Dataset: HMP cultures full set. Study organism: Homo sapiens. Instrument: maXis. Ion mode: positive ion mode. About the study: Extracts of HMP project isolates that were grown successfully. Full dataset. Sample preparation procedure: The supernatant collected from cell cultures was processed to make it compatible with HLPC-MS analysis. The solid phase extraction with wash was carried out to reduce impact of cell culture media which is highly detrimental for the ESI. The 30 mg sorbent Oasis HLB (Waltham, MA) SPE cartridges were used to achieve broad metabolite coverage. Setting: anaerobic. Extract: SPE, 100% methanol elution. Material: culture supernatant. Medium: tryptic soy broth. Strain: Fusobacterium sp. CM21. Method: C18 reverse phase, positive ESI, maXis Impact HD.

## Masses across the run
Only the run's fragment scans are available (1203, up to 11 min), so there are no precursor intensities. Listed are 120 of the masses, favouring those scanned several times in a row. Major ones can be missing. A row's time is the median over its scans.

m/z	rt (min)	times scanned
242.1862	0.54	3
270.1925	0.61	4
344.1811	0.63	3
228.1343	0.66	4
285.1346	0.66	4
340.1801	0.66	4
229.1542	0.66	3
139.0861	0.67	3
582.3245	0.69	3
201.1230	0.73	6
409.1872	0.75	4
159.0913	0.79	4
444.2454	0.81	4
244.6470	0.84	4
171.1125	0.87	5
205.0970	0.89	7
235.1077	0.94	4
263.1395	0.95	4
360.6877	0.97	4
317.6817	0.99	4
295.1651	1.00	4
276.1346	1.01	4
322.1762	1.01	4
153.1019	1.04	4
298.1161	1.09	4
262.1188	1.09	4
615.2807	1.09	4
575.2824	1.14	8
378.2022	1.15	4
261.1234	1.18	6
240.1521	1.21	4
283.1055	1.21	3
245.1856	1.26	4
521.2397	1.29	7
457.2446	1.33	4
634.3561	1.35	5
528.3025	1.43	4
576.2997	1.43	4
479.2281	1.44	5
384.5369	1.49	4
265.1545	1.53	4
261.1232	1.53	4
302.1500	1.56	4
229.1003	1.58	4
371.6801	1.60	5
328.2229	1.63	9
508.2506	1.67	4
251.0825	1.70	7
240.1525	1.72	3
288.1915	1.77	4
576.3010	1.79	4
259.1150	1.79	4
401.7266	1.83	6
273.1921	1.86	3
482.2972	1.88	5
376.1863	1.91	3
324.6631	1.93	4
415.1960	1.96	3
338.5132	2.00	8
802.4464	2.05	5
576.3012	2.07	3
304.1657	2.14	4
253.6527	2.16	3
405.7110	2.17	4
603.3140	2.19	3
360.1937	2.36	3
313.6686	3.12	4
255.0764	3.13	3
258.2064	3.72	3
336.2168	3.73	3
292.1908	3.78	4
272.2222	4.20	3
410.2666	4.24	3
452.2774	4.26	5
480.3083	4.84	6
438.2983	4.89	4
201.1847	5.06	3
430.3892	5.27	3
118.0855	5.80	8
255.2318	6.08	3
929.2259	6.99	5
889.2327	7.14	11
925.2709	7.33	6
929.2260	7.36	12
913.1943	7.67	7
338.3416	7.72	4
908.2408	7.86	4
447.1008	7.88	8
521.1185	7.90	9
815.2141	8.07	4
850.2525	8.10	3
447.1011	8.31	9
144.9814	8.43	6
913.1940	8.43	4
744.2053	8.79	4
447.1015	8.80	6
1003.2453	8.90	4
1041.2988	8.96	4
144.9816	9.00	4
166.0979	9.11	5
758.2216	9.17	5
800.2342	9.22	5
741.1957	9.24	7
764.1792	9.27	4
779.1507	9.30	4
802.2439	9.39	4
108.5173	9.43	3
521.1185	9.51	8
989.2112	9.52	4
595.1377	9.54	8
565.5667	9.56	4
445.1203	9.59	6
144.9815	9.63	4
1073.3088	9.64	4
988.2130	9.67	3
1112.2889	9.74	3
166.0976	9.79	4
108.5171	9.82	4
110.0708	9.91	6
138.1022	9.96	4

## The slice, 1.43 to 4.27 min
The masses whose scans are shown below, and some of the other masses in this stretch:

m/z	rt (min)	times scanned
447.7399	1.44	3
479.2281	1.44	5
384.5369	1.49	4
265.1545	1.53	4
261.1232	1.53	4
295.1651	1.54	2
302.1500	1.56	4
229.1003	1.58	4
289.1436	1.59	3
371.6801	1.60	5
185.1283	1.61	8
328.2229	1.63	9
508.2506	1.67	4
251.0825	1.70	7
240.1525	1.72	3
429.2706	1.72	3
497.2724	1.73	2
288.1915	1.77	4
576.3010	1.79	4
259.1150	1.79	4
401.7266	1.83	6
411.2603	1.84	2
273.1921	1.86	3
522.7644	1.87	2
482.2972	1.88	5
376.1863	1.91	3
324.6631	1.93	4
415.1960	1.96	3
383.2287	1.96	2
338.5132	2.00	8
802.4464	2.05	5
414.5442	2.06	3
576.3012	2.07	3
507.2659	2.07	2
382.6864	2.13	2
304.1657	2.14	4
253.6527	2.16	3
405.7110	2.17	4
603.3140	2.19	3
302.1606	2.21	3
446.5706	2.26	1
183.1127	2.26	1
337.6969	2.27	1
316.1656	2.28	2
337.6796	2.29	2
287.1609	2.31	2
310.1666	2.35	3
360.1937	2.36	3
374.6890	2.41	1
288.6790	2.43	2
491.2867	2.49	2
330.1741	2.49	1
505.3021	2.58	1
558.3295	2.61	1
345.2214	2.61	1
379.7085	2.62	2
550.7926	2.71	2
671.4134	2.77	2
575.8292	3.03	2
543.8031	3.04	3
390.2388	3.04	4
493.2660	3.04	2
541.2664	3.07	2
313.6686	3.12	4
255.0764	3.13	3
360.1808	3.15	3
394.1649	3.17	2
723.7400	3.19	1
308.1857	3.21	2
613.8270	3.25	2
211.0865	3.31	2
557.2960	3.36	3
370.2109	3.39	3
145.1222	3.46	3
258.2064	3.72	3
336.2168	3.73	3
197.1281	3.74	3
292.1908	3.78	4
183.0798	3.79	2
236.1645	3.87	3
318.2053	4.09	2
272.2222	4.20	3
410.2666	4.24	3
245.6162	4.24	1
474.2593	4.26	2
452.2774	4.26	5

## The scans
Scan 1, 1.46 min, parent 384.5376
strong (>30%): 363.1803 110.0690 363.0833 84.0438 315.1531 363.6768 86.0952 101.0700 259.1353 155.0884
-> Small ions: 101.0700 C4H9N2O+, 86.0952 C5H12N+, 84.0438 C4H6NO+. Commonly read as 86.0952 (leucine or isoleucine immonium), 84.0438 (glutamate or glutamine fragment), though other structures fit.

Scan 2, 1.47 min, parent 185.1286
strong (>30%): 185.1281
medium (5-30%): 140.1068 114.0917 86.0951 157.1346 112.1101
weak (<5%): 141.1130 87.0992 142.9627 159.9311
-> C9H17N2O2+; most likely C9H16N2O2 as [M+H]+. No structure assigned.

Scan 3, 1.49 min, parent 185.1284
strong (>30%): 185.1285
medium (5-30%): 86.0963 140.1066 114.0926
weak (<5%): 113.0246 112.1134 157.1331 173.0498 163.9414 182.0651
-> C9H17N2O2+; most likely C9H16N2O2 as [M+H]+. No structure assigned.
Fragment ions:
m/z 86.0963 C5H12N+ loss of C4H5NO2
m/z 140.1066 C8H14NO+ loss of CH3NO
m/z 157.1331 C8H17N2O+ loss of CO
m/z 185.1285 C9H17N2O2+ precursor

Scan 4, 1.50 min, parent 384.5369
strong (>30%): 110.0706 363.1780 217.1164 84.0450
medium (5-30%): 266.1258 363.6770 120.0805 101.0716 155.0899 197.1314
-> Small ions: 120.0805 C8H10N+, 101.0716 C4H9N2O+, 84.0450 C4H6NO+. Commonly read as 120.0805 (phenylalanine immonium), 84.0450 (glutamate or glutamine fragment), though other structures fit.

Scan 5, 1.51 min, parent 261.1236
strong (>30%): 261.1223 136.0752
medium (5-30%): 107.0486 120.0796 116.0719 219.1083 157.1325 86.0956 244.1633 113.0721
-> [M+H]+ of C14H16N2O3; probably cyclo(tyrosyl-prolyl), O=C1NC(Cc2ccc(O)cc2)C(=O)N2CCCC12 or a near isomer.
Fragment ions:
m/z 86.0956 C5H12N+
m/z 107.0486 C7H7O+
m/z 120.0796 C8H10N+
m/z 136.0752 C8H10NO+
m/z 261.1223 C14H17N2O3+ precursor

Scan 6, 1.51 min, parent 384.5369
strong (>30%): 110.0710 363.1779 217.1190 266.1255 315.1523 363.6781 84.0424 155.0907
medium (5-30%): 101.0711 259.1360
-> Small ions: 101.0711 C4H9N2O+.

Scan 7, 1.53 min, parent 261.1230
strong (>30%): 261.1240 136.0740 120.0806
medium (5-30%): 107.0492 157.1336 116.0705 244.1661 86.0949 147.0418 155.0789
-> The ion is C14H17N2O3+. This scan alone may not settle the call.

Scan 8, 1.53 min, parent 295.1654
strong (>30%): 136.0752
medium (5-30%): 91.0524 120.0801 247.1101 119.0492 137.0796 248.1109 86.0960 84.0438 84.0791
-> [M+H]+ of C15H22N2O4; probably H-Tyr-Leu-OH, CC(C)CC(NC(=O)C(N)Cc1ccc(O)cc1)C(=O)O or a near isomer.
Fragment ions:
m/z 84.0438 C4H6NO+
m/z 86.0960 C5H12N+
m/z 119.0492 C8H7O+
m/z 120.0801 C8H10N+
m/z 136.0752 C8H10NO+

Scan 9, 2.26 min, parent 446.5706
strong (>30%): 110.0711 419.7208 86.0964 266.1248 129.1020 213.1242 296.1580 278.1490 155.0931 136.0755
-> Small ions: 86.0964 C5H12N+. Commonly read as 86.0964 (leucine or isoleucine immonium), though other structures fit.

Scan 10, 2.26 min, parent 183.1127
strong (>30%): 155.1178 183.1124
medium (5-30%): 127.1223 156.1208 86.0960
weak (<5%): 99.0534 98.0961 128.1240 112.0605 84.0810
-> C9H15N2O2+; most likely C9H14N2O2 as [M+H]+. No structure assigned.
Candidates for C9H14N2O2 [M+H]+, with the chance of each:
Cyclo(dehydroala-Leu), C=C1NC(=O)C(CC(C)C)NC1=O (0.25)
Brevibactin B, CC=C1NC(=O)C(C(C)C)NC1=O (0.04)
not listed (0.71)
Fragment ions:
m/z 86.0960 C5H12N+ loss of C4H3NO2
m/z 127.1223 C7H15N2+ loss of C2O2
m/z 155.1178 C8H15N2O+ loss of CO
m/z 183.1124 C9H15N2O2+ precursor

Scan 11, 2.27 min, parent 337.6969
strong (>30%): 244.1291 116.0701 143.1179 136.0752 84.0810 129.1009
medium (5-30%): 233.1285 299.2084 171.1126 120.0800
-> Small ions: 120.0800 C8H10N+, 116.0701 C5H10NO2+, 84.0810 C5H10N+. Commonly read as 120.0800 (phenylalanine immonium), 84.0810 (lysine or pipecolate immonium), though other structures fit.

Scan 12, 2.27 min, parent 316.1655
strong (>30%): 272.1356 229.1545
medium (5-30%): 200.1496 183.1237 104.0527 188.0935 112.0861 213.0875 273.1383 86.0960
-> Ion formula probably C17H22N3O3+. This ion alone may not settle the call.

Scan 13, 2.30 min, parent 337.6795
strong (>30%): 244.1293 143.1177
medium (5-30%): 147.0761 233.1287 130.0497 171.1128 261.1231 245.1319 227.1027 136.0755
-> Small ions: 130.0497 C5H8NO3+.

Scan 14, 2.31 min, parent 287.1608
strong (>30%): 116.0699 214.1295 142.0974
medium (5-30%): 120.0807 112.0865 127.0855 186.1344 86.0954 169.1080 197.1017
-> Small ions: 120.0807 C8H10N+, 116.0699 C5H10NO2+, 86.0954 C5H12N+. Commonly read as 120.0807 (phenylalanine immonium), though other structures fit.

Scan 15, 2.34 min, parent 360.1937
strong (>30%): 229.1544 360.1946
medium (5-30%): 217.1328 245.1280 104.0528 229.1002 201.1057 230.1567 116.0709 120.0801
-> C16H30N3O4S+; most likely C16H29N3O4S as [M+H]+. No structure assigned.
Candidates for C16H29N3O4S [M+H]+, with the chance of each:
Met-Pro-Ile, CCC(C)C(NC(=O)C1CCCN1C(=O)C(N)CCSC)C(=O)O (0.26)
Met-Pro-Leu, CSCCC(N)C(=O)N1CCCC1C(=O)NC(CC(C)C)C(=O)O (0.21)
not listed (0.53)
Fragment ions:
m/z 104.0528 C4H10NS+
m/z 116.0709 C5H10NO2+
m/z 120.0801 C8H10N+
m/z 201.1057 C9H17N2OS+
m/z 217.1328 C13H17N2O+
m/z 229.1002 C10H17N2O2S+
m/z 229.1544 C11H21N2O3+
m/z 245.1280 C14H17N2O2+
m/z 360.1946 C16H30N3O4S+ precursor

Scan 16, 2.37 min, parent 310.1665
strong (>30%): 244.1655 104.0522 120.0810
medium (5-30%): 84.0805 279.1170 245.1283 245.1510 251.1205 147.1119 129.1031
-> Small ions: 129.1031 C6H13N2O+, 120.0810 C8H10N+, 84.0805 C5H10N+. Commonly read as 120.0810 (phenylalanine immonium), 84.0805 (lysine or pipecolate immonium), though other structures fit.

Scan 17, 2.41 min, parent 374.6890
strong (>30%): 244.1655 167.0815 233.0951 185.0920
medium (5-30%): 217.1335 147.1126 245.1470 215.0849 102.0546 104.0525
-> Small ions: 102.0546 C4H8NO2+.

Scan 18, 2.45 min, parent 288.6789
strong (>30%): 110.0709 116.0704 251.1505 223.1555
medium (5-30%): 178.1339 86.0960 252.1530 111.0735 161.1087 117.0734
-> Small ions: 86.0960 C5H12N+. Commonly read as 86.0960 (leucine or isoleucine immonium), though other structures fit.

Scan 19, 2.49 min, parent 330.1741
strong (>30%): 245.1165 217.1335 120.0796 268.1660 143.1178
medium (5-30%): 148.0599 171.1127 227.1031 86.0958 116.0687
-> Small ions: 86.0958 C5H12N+. Commonly read as 86.0958 (leucine or isoleucine immonium), though other structures fit.

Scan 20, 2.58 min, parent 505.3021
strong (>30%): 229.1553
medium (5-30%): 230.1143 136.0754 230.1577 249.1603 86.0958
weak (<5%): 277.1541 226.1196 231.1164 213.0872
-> C26H41N4O6+; most likely C26H40N4O6 as [M+H]+. No structure assigned.
Fragment ions:
m/z 86.0958 C5H12N+
m/z 136.0754 C8H10NO+
m/z 229.1553 C11H21N2O3+
m/z 249.1603 C14H21N2O2+

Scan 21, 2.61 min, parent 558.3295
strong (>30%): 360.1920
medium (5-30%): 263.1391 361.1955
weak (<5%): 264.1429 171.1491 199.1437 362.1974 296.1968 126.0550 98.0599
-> [M+H]+ of C29H43N5O6; probably CC(C)C(N)C(=O)NC(C(=O)N1CCCC1C(=O)N1CCCC1C(=O)NC(Cc1ccccc1)C(=O)O)C(C)C or a near isomer.
Fragment ions:
m/z 263.1391 C14H19N2O3+
m/z 360.1920 C19H26N3O4+

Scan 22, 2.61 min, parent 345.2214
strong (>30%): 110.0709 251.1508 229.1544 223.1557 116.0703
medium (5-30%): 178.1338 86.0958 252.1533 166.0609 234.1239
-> Reads as magnesium adduct ion (MgC13H34N2O5Na+).

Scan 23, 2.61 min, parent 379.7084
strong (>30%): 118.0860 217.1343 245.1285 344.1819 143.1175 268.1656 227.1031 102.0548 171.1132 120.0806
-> Small ions: 120.0806 C8H10N+, 118.0860 C5H12NO2+, 102.0548 C4H8NO2+. Commonly read as 120.0806 (phenylalanine immonium), though other structures fit.

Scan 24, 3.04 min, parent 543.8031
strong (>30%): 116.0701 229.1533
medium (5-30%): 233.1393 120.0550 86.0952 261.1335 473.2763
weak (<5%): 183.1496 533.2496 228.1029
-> Small ions: 116.0701 C5H10NO2+, 86.0952 C5H12N+.

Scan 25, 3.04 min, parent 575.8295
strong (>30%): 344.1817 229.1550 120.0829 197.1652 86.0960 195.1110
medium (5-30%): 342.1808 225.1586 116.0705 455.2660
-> Small ions: 116.0705 C5H10NO2+, 86.0960 C5H12N+. Commonly read as 86.0960 (leucine or isoleucine immonium), though other structures fit.

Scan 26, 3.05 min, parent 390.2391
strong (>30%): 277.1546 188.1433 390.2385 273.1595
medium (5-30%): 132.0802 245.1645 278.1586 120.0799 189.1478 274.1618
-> Ion formula probably C21H32N3O4+.
Fragment ions:
m/z 120.0799 C8H10N+
m/z 132.0802 C9H10N+
m/z 188.1433 C13H18N+
m/z 245.1645 C15H21N2O+
m/z 273.1595 C16H21N2O2+
m/z 277.1546 C15H21N2O3+
m/z 390.2385 C21H32N3O4+ precursor

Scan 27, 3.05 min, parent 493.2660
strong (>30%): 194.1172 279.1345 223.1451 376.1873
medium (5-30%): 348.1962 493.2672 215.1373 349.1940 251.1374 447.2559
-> C24H37N4O7+; most likely C24H36N4O7 as [M+H]+. No structure assigned.
Fragment ions:
m/z 194.1172 C11H16NO2+
m/z 215.1373 C10H19N2O3+
m/z 223.1451 C12H19N2O2+
m/z 251.1374 C13H19N2O3+
m/z 279.1345 C14H19N2O4+
m/z 348.1962 C23H26NO2+
m/z 349.1940 C15H29N2O7+
m/z 376.1873 C19H26N3O5+
m/z 447.2559 C23H35N4O5+ loss of CH2O2
m/z 493.2672 C24H37N4O7+ precursor

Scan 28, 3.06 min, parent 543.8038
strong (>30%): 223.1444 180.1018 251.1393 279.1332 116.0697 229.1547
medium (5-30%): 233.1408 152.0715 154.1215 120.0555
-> Small ions: 116.0697 C5H10NO2+.

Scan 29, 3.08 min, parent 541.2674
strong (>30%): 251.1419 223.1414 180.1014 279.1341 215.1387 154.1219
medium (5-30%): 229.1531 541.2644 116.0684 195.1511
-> Unknown.

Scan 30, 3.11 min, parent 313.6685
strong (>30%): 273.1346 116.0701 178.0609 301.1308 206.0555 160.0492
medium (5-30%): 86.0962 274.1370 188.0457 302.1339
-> Small ions: 86.0962 C5H12N+. Commonly read as 86.0962 (leucine or isoleucine immonium), though other structures fit.

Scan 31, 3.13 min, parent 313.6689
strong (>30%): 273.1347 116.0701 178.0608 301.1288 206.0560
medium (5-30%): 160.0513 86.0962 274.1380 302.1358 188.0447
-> Small ions: 86.0962 C5H12N+.

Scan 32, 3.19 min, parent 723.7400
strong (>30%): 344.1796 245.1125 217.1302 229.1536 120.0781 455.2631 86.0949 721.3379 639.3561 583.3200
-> Small ions: 86.0949 C5H12N+. Commonly read as 86.0949 (leucine or isoleucine immonium), though other structures fit.

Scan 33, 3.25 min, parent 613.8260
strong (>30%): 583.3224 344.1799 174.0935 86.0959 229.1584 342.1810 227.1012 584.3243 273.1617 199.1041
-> Small ions: 86.0959 C5H12N+. Commonly read as 86.0959 (leucine or isoleucine immonium), though other structures fit.

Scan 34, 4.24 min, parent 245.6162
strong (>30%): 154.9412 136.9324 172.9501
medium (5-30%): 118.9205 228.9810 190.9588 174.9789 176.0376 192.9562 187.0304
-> Reads as inorganic or metal-containing ion.

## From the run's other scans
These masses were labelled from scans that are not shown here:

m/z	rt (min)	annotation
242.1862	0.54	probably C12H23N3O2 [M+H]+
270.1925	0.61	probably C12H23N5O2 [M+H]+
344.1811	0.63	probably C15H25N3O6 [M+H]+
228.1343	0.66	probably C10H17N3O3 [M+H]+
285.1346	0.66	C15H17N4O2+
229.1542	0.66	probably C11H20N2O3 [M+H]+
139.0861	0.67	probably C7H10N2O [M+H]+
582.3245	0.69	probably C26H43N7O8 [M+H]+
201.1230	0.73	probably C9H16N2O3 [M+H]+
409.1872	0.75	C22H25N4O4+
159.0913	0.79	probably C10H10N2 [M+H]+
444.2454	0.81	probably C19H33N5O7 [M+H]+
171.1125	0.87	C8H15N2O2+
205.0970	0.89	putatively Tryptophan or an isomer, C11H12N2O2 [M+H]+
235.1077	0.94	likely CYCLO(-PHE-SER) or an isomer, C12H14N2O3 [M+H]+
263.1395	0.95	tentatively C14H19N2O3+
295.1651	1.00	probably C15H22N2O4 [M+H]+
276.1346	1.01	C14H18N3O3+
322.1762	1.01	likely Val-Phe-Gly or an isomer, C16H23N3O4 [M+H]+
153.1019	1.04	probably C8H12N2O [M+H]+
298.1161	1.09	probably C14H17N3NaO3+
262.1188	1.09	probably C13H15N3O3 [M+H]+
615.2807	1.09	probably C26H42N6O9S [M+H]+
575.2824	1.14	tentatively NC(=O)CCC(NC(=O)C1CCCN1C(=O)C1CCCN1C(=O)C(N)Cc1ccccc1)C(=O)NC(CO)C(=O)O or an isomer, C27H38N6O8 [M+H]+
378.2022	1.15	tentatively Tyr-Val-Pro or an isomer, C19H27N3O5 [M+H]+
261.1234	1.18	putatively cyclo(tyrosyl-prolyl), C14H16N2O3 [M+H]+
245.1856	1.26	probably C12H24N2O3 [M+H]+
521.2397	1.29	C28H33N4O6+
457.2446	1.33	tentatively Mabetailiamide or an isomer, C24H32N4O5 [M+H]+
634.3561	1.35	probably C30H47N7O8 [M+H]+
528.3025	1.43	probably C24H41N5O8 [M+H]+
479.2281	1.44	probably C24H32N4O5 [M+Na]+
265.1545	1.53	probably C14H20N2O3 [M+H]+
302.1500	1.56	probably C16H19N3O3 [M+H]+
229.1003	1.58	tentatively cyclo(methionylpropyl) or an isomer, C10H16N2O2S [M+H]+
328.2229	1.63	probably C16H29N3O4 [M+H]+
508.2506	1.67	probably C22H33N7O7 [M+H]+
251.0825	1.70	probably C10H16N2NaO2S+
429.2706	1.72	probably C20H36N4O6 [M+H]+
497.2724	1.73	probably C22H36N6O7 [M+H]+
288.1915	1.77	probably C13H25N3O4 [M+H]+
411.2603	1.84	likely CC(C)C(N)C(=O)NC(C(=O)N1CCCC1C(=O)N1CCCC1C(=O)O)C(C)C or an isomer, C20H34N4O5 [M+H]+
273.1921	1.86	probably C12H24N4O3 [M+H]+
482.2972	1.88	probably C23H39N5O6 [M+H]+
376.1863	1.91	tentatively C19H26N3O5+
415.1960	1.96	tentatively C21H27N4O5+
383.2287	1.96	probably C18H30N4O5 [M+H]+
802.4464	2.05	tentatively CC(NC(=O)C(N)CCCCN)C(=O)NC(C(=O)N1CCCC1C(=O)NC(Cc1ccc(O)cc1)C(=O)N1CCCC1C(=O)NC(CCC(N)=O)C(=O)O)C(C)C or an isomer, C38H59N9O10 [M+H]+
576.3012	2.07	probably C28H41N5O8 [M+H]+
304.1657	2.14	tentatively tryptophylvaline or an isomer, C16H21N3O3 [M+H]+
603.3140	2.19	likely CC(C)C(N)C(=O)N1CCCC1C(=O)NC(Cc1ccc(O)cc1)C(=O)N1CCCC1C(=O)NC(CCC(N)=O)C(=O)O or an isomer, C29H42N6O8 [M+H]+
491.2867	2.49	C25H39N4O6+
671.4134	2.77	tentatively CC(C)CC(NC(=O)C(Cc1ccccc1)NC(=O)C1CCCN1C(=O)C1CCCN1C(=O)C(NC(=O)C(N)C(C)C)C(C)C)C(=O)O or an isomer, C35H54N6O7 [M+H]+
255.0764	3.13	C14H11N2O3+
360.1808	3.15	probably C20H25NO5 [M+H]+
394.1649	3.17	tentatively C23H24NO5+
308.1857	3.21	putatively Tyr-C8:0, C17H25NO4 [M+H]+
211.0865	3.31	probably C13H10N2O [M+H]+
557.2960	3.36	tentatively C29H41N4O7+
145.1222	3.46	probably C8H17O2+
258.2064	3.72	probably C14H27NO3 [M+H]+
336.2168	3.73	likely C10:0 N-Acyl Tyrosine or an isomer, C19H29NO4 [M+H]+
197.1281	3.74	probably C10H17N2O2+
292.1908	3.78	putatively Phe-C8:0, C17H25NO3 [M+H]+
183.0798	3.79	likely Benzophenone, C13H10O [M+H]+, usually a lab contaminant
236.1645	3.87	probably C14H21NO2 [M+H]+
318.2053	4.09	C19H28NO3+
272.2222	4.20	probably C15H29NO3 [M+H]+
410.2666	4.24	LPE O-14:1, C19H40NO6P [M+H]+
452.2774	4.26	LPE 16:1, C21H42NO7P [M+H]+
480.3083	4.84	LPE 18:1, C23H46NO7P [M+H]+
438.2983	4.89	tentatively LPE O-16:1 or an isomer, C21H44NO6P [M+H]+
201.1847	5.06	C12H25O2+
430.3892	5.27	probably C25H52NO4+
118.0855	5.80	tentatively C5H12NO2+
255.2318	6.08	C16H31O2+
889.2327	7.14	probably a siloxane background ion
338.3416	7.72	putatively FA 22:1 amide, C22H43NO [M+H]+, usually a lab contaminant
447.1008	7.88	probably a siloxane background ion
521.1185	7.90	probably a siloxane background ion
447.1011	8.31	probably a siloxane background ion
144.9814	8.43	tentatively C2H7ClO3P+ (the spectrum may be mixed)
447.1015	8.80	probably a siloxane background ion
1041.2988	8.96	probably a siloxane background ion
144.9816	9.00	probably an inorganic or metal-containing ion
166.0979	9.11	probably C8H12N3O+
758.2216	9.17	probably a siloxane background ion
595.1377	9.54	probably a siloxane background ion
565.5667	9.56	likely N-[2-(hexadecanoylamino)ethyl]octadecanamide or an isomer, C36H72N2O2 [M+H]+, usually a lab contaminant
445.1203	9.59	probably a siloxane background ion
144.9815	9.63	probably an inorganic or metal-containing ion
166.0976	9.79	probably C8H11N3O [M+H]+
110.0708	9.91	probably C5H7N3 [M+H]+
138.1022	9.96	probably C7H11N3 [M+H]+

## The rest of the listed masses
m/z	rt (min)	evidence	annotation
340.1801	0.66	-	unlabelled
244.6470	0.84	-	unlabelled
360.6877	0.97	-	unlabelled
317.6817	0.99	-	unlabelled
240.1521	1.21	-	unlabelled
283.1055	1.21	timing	probably [M+Na]+ of the molecule that gives 261.1234 (putatively cyclo(tyrosyl-prolyl))
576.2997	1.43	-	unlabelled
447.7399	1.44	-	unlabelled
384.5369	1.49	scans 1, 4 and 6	unlabelled
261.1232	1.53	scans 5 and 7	likely cyclo(tyrosyl-prolyl) or an isomer, C14H16N2O3 [M+H]+
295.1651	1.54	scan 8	likely H-Tyr-Leu-OH or an isomer, C15H22N2O4 [M+H]+
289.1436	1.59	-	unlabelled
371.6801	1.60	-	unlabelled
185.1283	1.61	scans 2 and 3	probably C9H16N2O2 [M+H]+
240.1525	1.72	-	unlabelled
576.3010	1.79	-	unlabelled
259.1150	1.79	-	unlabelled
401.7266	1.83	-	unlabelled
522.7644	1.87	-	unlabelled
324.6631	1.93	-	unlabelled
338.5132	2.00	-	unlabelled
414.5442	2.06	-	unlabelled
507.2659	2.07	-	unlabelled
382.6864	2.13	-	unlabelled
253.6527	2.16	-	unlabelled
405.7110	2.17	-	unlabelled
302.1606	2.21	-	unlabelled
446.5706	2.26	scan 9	unlabelled
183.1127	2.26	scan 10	probably C9H14N2O2 [M+H]+
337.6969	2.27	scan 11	unlabelled
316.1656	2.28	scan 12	tentatively C17H22N3O3+
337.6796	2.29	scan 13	unlabelled
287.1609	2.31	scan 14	unlabelled
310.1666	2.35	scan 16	unlabelled
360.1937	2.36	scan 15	probably C16H29N3O4S [M+H]+
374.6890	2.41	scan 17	unlabelled
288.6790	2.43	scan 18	unlabelled
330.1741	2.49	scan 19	unlabelled
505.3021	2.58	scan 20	probably C26H40N4O6 [M+H]+
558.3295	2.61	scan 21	likely CC(C)C(N)C(=O)NC(C(=O)N1CCCC1C(=O)N1CCCC1C(=O)NC(Cc1ccccc1)C(=O)O)C(C)C or an isomer, C29H43N5O6 [M+H]+
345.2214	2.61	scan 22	probably a magnesium adduct ion
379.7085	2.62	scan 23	unlabelled
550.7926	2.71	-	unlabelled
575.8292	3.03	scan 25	unlabelled
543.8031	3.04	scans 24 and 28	unlabelled
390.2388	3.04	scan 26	tentatively C21H32N3O4+
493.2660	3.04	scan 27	probably C24H36N4O7 [M+H]+
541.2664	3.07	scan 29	unlabelled
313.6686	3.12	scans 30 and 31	unlabelled
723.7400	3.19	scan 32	unlabelled
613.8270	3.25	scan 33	unlabelled
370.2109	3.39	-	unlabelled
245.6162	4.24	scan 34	probably an inorganic or metal-containing ion
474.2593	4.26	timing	probably [M+Na]+ of the molecule that gives 452.2774 (LPE 16:1)
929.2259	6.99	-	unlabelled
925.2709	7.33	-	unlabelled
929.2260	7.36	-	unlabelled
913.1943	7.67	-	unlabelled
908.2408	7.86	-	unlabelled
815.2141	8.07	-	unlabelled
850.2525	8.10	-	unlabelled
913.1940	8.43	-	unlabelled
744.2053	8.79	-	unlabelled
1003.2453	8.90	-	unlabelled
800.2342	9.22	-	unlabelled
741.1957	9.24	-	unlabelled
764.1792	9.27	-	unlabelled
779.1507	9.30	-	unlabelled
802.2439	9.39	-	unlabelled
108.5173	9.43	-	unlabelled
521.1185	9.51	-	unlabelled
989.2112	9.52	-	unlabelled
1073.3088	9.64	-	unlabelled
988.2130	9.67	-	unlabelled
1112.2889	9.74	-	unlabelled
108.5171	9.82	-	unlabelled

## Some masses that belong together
- At 1.18 min, 2 masses probably come from one molecule, putatively cyclo(tyrosyl-prolyl) (C14H16N2O3): 261.1234 [M+H]+ and 283.1055 [M+Na]+.
- At 4.26 min, 2 masses probably come from one molecule, LPE 16:1 (C21H42NO7P): 452.2774 [M+H]+ and 474.2593 [M+Na]+.